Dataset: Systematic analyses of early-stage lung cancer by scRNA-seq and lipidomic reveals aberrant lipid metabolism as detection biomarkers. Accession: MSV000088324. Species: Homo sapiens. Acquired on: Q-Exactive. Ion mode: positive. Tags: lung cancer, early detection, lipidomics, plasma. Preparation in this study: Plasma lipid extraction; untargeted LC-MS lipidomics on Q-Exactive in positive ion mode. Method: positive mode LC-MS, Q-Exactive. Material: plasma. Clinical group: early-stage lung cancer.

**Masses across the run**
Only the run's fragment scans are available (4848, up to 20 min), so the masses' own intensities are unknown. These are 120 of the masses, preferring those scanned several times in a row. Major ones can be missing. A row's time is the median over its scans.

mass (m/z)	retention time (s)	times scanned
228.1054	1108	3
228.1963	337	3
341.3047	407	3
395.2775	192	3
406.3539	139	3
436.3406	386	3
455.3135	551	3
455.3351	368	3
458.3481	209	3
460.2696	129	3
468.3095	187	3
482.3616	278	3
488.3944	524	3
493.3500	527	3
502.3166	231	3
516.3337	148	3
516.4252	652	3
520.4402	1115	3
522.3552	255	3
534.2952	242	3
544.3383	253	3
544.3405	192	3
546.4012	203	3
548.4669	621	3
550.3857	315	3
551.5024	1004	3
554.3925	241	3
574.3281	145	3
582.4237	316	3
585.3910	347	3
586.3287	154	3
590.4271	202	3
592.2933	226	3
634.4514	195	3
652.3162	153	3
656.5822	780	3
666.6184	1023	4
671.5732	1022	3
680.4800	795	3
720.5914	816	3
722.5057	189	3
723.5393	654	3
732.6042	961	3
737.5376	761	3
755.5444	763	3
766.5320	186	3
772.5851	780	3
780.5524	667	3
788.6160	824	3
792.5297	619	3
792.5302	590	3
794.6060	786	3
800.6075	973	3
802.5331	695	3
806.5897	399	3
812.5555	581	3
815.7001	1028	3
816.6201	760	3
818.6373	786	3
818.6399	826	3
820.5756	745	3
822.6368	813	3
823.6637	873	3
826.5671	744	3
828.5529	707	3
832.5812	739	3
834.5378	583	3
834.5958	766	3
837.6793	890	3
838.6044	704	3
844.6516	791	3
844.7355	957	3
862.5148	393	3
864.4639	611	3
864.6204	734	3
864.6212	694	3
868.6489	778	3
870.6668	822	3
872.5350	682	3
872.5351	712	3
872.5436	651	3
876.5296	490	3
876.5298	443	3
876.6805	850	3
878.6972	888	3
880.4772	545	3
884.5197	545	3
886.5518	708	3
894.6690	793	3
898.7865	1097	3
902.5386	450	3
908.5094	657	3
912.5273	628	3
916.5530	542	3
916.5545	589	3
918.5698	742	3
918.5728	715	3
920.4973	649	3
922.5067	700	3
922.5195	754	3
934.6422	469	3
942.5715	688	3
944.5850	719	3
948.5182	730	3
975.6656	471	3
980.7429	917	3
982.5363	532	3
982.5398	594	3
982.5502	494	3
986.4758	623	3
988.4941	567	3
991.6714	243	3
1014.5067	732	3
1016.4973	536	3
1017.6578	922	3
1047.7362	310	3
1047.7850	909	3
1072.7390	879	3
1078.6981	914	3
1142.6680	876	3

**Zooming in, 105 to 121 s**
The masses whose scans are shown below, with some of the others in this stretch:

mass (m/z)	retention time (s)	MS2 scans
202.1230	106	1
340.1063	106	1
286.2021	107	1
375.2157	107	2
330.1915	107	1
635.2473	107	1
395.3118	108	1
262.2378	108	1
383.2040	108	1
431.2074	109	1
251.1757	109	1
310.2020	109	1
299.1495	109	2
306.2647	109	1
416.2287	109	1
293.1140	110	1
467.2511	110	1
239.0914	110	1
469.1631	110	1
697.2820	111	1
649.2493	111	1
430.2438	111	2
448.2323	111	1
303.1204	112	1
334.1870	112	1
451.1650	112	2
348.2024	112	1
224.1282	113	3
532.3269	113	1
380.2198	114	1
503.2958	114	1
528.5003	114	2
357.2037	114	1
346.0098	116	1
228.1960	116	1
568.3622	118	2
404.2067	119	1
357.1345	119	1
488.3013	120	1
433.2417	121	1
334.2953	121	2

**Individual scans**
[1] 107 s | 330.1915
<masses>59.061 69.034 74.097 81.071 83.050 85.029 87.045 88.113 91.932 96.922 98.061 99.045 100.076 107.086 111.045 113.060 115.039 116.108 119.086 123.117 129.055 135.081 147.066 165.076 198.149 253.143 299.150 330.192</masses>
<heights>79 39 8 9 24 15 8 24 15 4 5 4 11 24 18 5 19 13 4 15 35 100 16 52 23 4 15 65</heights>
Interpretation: Tentative composition C16H28NO6+. (p = 0.50).
Fragment ions:
- m/z 69.034 C4H5O+
- m/z 74.097 C4H12N+
- m/z 81.071 C6H9+
- m/z 83.050 C5H7O+
- m/z 85.029 C4H5O2+
- m/z 87.045 C4H7O2+
- m/z 88.113 C5H14N+
- m/z 98.061 C5H8NO+
- m/z 99.045 C5H7O2+
- m/z 100.076 C5H10NO+
- m/z 107.086 C8H11+
- m/z 111.045 C6H7O2+
- m/z 113.060 C6H9O2+
- m/z 115.039 C5H7O3+
- m/z 116.108 C6H14NO+
- m/z 119.086 C9H11+
- m/z 123.117 C9H15+
- m/z 129.055 C6H9O3+
- m/z 135.081 C9H11O+ (loss of C7H17NO5)
- m/z 147.066 C6H11O4+ (loss of C10H17NO2)
- m/z 165.076 C6H13O5+ (loss of C10H15NO)
- m/z 198.149 C11H20NO2+ (loss of C5H8O4)
- m/z 253.143 C14H21O4+ (loss of C2H7NO2)
- m/z 299.150 C15H23O6+ (loss of CH5N)
- m/z 330.192 C16H28NO6+ (precursor)

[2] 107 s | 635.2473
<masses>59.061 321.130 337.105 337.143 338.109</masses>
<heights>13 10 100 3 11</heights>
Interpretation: C34H36N4NaO7+; most likely C34H36N4O7 as [M+Na]+. No structure assigned. This ion alone may not settle the call. (p = 0.78).
Fragment ions:
- m/z 59.061 C2H7N2+

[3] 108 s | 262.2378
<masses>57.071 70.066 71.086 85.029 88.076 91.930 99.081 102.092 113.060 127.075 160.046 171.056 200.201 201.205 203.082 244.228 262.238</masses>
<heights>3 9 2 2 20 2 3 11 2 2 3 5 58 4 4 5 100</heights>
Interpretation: [M+H]+ of C14H31NO3; best candidate, uncertain: 2-[2-(2-hydroxyethoxy)ethyl-octylamino]ethanol, CCCCCCCCN(CCO)CCOCCO. (p = 0.69).
Fragment ions:
- m/z 57.071 C4H9+
- m/z 70.066 C4H8N+
- m/z 71.086 C5H11+ (loss of C9H21NO3)
- m/z 88.076 C4H10NO+ (loss of C10H22O2)
- m/z 99.081 C6H11O+
- m/z 102.092 C5H12NO+ (loss of C9H20O2)
- m/z 113.060 C6H9O2+
- m/z 200.201 C12H26NO+ (loss of C2H6O2)
- m/z 244.228 C14H30NO2+ (loss of H2O)
- m/z 262.238 C14H32NO3+ (precursor)
Chance of each structure for C14H31NO3 [M+H]+:
- 2-[2-(2-hydroxyethoxy)ethyl-octylamino]ethanol, CCCCCCCCN(CCO)CCOCCO: 0.69
- other: 0.31

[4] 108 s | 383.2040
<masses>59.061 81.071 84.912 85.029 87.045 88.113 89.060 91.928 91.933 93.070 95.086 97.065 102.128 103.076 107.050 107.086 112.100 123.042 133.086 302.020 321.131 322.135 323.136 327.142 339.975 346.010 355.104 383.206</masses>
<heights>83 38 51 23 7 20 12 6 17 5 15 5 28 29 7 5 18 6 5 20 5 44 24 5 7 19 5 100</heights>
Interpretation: Tentative composition C18H32NaO7+. This scan alone may not settle the call.

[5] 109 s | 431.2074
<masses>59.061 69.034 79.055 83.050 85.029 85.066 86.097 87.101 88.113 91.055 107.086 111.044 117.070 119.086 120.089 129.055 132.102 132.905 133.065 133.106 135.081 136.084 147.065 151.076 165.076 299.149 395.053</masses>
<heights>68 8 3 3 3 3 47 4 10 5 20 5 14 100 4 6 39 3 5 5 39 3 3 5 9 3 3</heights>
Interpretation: Low-mass fragments fit 119.086 C9H11+, 117.070 C9H9+, 107.086 C8H11+, 88.113 C5H14N+, 86.097 C5H12N+, 59.061 C2H7N2+. Possible markers: 86.097 (leucine or isoleucine immonium). Formula candidates: C25H27N4O3+ 0.26.

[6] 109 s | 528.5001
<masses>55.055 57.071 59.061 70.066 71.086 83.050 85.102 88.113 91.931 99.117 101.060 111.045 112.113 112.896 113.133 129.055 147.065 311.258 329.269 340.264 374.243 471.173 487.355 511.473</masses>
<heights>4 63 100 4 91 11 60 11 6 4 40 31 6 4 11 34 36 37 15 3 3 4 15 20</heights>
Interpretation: C32H66NO4+; most likely C32H62O4 as [M+NH4]+. No structure assigned. (p = 0.90). Class: Fatty Acyls.
Fragment ions:
- m/z 57.071 C4H9+
- m/z 71.086 C5H11+
- m/z 83.050 C5H7O+
- m/z 85.102 C6H13+
- m/z 101.060 C5H9O2+
- m/z 111.045 C6H7O2+
- m/z 113.133 C8H17+
- m/z 129.055 C6H9O3+
- m/z 147.065 C6H11O4+
- m/z 329.269 C19H37O4+ (loss of C13H29N)
- m/z 511.473 C32H63O4+ (loss of NH3)
Chance of each structure for C32H62O4 [M+NH4]+:
- bis(11-methyldodecyl) hexanedioate, CC(C)CCCCCCCCCCOC(=O)CCCCC(=O)OCCCCCCCCCCC(C)C: 0.16
- ditridecyl hexanedioate, CCCCCCCCCCCCCOC(=O)CCCCC(=O)OCCCCCCCCCCCCC: 0.12
- other: 0.72

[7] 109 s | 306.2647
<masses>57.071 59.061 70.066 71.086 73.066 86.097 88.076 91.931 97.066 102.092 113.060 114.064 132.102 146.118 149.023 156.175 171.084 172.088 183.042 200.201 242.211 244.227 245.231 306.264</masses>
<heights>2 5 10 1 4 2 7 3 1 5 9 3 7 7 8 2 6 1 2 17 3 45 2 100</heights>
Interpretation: [M+H]+ of C16H35NO4; a weak lead is 2-[2-[2-(2-hydroxyethoxy)ethyl-octylamino]ethoxy]ethanol, CCCCCCCCN(CCOCCO)CCOCCO or something close to it. (p = 0.50).
Fragment ions:
- m/z 70.066 C4H8N+
- m/z 73.066 C4H9O+
- m/z 88.076 C4H10NO+
- m/z 102.092 C5H12NO+
- m/z 113.060 C6H9O2+
- m/z 132.102 C6H14NO2+ (loss of C10H22O2)
- m/z 146.118 C7H16NO2+ (loss of C9H20O2)
- m/z 156.175 C10H22N+ (loss of C6H14O4)
- m/z 200.201 C12H26NO+ (loss of C4H10O3)
- m/z 242.211 C14H28NO2+
- m/z 244.227 C14H30NO2+ (loss of C2H6O2)
- m/z 306.264 C16H36NO4+ (precursor)
Chance of each structure for C16H35NO4 [M+H]+:
- 2-[2-[2-(2-hydroxyethoxy)ethyl-octylamino]ethoxy]ethanol, CCCCCCCCN(CCOCCO)CCOCCO: 0.36
- OCCCCCCCCCCN(CCO)CCOCCO (in silico): 0.03
- other: 0.61

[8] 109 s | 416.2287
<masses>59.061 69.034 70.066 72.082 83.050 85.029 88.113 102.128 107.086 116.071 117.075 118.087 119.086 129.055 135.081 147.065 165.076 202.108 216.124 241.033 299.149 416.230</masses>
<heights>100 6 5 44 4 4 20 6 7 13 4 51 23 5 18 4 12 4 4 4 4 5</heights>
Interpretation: Tentative composition C20H34NO8+. This spectrum alone may not be enough to confirm it. (p = 0.61).
Fragment ions:
- m/z 69.034 C4H5O+
- m/z 107.086 C8H11+
- m/z 119.086 C9H11+
- m/z 129.055 C6H9O3+
- m/z 135.081 C9H11O+
- m/z 165.076 C6H13O5+
- m/z 216.124 C10H18NO4+
- m/z 416.230 C20H34NO8+ (precursor)

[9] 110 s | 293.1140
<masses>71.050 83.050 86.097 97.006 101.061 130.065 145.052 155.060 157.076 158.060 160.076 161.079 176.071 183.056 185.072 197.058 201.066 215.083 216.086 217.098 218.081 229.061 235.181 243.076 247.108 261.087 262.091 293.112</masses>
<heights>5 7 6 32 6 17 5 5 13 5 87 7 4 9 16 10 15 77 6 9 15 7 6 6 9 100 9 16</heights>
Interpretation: Reads as calcium adduct ion (CaC11H22N2O3Na+). (p = 0.67)

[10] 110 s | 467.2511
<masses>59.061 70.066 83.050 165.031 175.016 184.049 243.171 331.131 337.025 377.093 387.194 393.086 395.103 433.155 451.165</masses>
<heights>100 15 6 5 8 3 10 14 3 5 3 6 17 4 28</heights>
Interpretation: Low-mass fragments fit 70.066 C4H8N+, 59.061 C2H7N2+.

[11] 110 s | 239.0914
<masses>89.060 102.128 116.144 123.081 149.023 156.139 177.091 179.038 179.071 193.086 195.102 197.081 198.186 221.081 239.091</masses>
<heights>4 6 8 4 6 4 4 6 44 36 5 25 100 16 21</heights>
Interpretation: C12H15O5+; most likely C12H14O5 as [M+H]+. No structure assigned. (p = 0.92).
Fragment ions:
- m/z 89.060 C4H9O2+ (loss of C8H6O3)
- m/z 123.081 C8H11O+ (loss of C4H4O4)
- m/z 149.023 C8H5O3+ (loss of C4H10O2)
- m/z 179.071 C10H11O3+ (loss of C2H4O2)
- m/z 193.086 C11H13O3+ (loss of CH2O2)
- m/z 195.102 C11H15O3+ (loss of CO2)
- m/z 197.081 C10H13O4+ (loss of C2H2O)
- m/z 221.081 C12H13O4+ (loss of H2O)
- m/z 239.091 C12H15O5+ (precursor)

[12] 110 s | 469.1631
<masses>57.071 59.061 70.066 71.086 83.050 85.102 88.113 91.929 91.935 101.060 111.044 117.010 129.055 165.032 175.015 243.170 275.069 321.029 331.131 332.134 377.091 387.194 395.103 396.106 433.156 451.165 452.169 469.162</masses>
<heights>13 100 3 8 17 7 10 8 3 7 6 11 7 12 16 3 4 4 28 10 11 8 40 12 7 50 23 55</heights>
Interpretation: Tentative composition C24H30KO7+. This ion alone may not settle the call. Much of the strong signal is not assigned to this ion.

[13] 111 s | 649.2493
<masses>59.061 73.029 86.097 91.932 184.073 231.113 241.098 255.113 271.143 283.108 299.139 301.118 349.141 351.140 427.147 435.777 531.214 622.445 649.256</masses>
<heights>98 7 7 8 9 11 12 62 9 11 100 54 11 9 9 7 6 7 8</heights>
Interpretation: Tentative composition C33H37N4O10+. (p = 0.59).
Fragment ions:
- m/z 59.061 C2H7N2+
- m/z 73.029 C3H5O2+
- m/z 86.097 C5H12N+
- m/z 231.113 C13H15N2O2+
- m/z 241.098 C14H13N2O2+
- m/z 255.113 C15H15N2O2+
- m/z 283.108 C16H15N2O3+
- m/z 299.139 C17H19N2O3+
- m/z 349.141 C17H21N2O6+
- m/z 427.147 C17H23N4O9+
- m/z 649.256 C33H37N4O10+ (precursor)

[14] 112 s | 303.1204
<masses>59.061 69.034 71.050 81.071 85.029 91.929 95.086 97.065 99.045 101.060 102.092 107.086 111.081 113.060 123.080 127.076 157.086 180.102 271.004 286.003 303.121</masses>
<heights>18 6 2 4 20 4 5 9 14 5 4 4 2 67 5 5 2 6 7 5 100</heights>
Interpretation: Low-mass fragments fit 107.086 C8H11+, 95.086 C7H11+, 85.029 C4H5O2+, 81.071 C6H9+, 59.061 C2H7N2+.

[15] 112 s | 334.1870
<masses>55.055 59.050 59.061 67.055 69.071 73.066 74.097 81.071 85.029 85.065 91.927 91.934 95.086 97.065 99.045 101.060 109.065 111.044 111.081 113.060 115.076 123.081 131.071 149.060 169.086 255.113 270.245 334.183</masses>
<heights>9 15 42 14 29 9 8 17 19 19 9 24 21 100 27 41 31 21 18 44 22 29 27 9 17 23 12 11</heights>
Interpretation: Ion formula C15H28NO7+; adduct and structure open. This scan alone may not settle the call. (p = 0.92).
Fragment ions:
- m/z 55.055 C4H7+
- m/z 59.050 C3H7O+
- m/z 67.055 C5H7+
- m/z 69.071 C5H9+
- m/z 73.066 C4H9O+
- m/z 81.071 C6H9+
- m/z 85.029 C4H5O2+
- m/z 85.065 C5H9O+
- m/z 95.086 C7H11+
- m/z 97.065 C6H9O+
- m/z 99.045 C5H7O2+
- m/z 101.060 C5H9O2+
- m/z 109.065 C7H9O+
- m/z 111.044 C6H7O2+
- m/z 111.081 C7H11O+
- m/z 113.060 C6H9O2+
- m/z 115.076 C6H11O2+
- m/z 123.081 C8H11O+
- m/z 131.071 C6H11O3+
- m/z 149.060 C9H9O2+
- m/z 169.086 C9H13O3+ (loss of C6H15NO4)

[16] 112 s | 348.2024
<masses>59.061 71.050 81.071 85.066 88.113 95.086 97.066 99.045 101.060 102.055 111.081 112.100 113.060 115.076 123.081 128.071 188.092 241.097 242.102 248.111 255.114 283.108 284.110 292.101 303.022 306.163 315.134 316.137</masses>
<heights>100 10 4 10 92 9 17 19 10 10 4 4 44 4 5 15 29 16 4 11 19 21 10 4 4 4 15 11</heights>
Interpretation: Tentative composition C16H30NO7+. This scan alone may not settle the call. (p = 0.83).
Fragment ions:
- m/z 71.050 C4H7O+
- m/z 81.071 C6H9+
- m/z 85.066 C5H9O+
- m/z 95.086 C7H11+
- m/z 97.066 C6H9O+
- m/z 99.045 C5H7O2+
- m/z 101.060 C5H9O2+
- m/z 111.081 C7H11O+
- m/z 113.060 C6H9O2+
- m/z 115.076 C6H11O2+
- m/z 123.081 C8H11O+
- m/z 188.092 C8H14NO4+ (loss of C8H16O3)

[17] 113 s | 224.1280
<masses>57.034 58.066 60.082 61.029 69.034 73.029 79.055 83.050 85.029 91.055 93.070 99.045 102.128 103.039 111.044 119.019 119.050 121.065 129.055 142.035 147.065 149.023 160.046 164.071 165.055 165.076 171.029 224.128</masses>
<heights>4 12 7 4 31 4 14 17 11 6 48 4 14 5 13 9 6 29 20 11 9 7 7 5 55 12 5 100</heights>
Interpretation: Tentative composition C12H18NO3+. (p = 0.87).
Fragment ions:
- m/z 57.034 C3H5O+ (loss of C9H13NO2)
- m/z 58.066 C3H8N+ (loss of C9H10O3)
- m/z 60.082 C3H10N+ (loss of C9H8O3)
- m/z 61.029 C2H5O2+ (loss of C10H13NO)
- m/z 69.034 C4H5O+ (loss of C8H13NO2)
- m/z 73.029 C3H5O2+ (loss of C9H13NO)
- m/z 79.055 C6H7+ (loss of C6H11NO3)
- m/z 83.050 C5H7O+ (loss of C7H11NO2)
- m/z 85.029 C4H5O2+ (loss of C8H13NO)
- m/z 91.055 C7H7+ (loss of C5H11NO3)
- m/z 93.070 C7H9+ (loss of C5H9NO3)
- m/z 99.045 C5H7O2+ (loss of C7H11NO)
- m/z 103.039 C4H7O3+ (loss of C8H11N)
- m/z 111.044 C6H7O2+ (loss of C6H11NO)
- m/z 119.050 C8H7O+ (loss of C4H11NO2)
- m/z 121.065 C8H9O+ (loss of C4H9NO2)
- m/z 129.055 C6H9O3+ (loss of C6H9N)
- m/z 164.071 C9H10NO2+ (loss of C3H8O)
- m/z 165.055 C9H9O3+ (loss of C3H9N)
- m/z 224.128 C12H18NO3+ (precursor)

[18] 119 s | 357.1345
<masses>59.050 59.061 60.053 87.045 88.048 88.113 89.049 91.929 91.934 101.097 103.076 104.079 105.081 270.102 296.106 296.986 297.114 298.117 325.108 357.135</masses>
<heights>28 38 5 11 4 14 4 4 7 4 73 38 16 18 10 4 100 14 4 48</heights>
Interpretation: Neutral losses: C2H4O2 to 297.114. Low-mass fragments fit 88.113 C5H14N+, 87.045 C4H7O2+, 59.061 C2H7N2+, 59.050 C3H7O+. Formula candidates: C21H17N4O2+ 0.13.

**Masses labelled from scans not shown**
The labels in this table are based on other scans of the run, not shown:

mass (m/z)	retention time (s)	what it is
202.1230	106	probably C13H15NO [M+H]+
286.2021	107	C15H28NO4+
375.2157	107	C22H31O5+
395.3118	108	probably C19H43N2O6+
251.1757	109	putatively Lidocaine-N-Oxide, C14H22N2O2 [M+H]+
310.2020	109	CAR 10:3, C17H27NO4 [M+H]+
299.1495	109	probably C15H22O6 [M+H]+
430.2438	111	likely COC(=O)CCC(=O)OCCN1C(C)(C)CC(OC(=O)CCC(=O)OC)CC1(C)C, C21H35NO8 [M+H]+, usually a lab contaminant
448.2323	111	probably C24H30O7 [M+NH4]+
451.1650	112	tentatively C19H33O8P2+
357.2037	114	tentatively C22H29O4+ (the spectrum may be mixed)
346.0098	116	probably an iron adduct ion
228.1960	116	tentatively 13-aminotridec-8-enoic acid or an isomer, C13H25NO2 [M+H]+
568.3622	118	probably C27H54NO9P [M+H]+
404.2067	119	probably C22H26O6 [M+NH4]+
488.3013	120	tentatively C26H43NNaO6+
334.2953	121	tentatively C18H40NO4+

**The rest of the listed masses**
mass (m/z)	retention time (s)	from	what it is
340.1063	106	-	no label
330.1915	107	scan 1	tentatively C16H28NO6+
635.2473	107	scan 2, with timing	probably C34H36N4O7 [M+Na]+, though it may just be [2M+K]+ of the molecule that gives 299.1495 (C15H22O6)
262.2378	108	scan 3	tentatively 2-[2-(2-hydroxyethoxy)ethyl-octylamino]ethanol, C14H31NO3 [M+H]+, usually a lab contaminant
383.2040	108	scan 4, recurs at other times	tentatively C18H32NaO7+ (perhaps background, or a peak's tail)
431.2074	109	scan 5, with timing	probably [M+H]+ of the molecule that gives 448.2323 (C24H30O7)
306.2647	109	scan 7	tentatively 2-[2-[2-(2-hydroxyethoxy)ethyl-octylamino]ethoxy]ethanol or an isomer, C16H35NO4 [M+H]+, usually a lab contaminant
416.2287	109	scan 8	tentatively C20H34NO8+
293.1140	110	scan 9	probably a calcium adduct ion
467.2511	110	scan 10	no label
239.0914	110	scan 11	probably C12H14O5 [M+H]+
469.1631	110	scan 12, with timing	probably [M+K]+ of the molecule that gives 448.2323 (C24H30O7)
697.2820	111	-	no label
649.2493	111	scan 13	tentatively C33H37N4O10+
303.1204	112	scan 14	no label
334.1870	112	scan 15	probably C15H28NO7+
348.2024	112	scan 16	tentatively C16H30NO7+
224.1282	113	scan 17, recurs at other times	tentatively C12H18NO3+ (perhaps background, or a peak's tail)
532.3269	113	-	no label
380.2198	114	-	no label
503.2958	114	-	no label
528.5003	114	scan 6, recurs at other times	probably C32H62O4 [M+NH4]+ (perhaps background, or a peak's tail)
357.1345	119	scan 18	no label
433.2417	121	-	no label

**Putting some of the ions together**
- At 111 s, 3 masses probably come from one molecule, C24H30O7: 448.2323 [M+NH4]+, 431.2074 [M+H]+ and 469.1631 [M+K]+.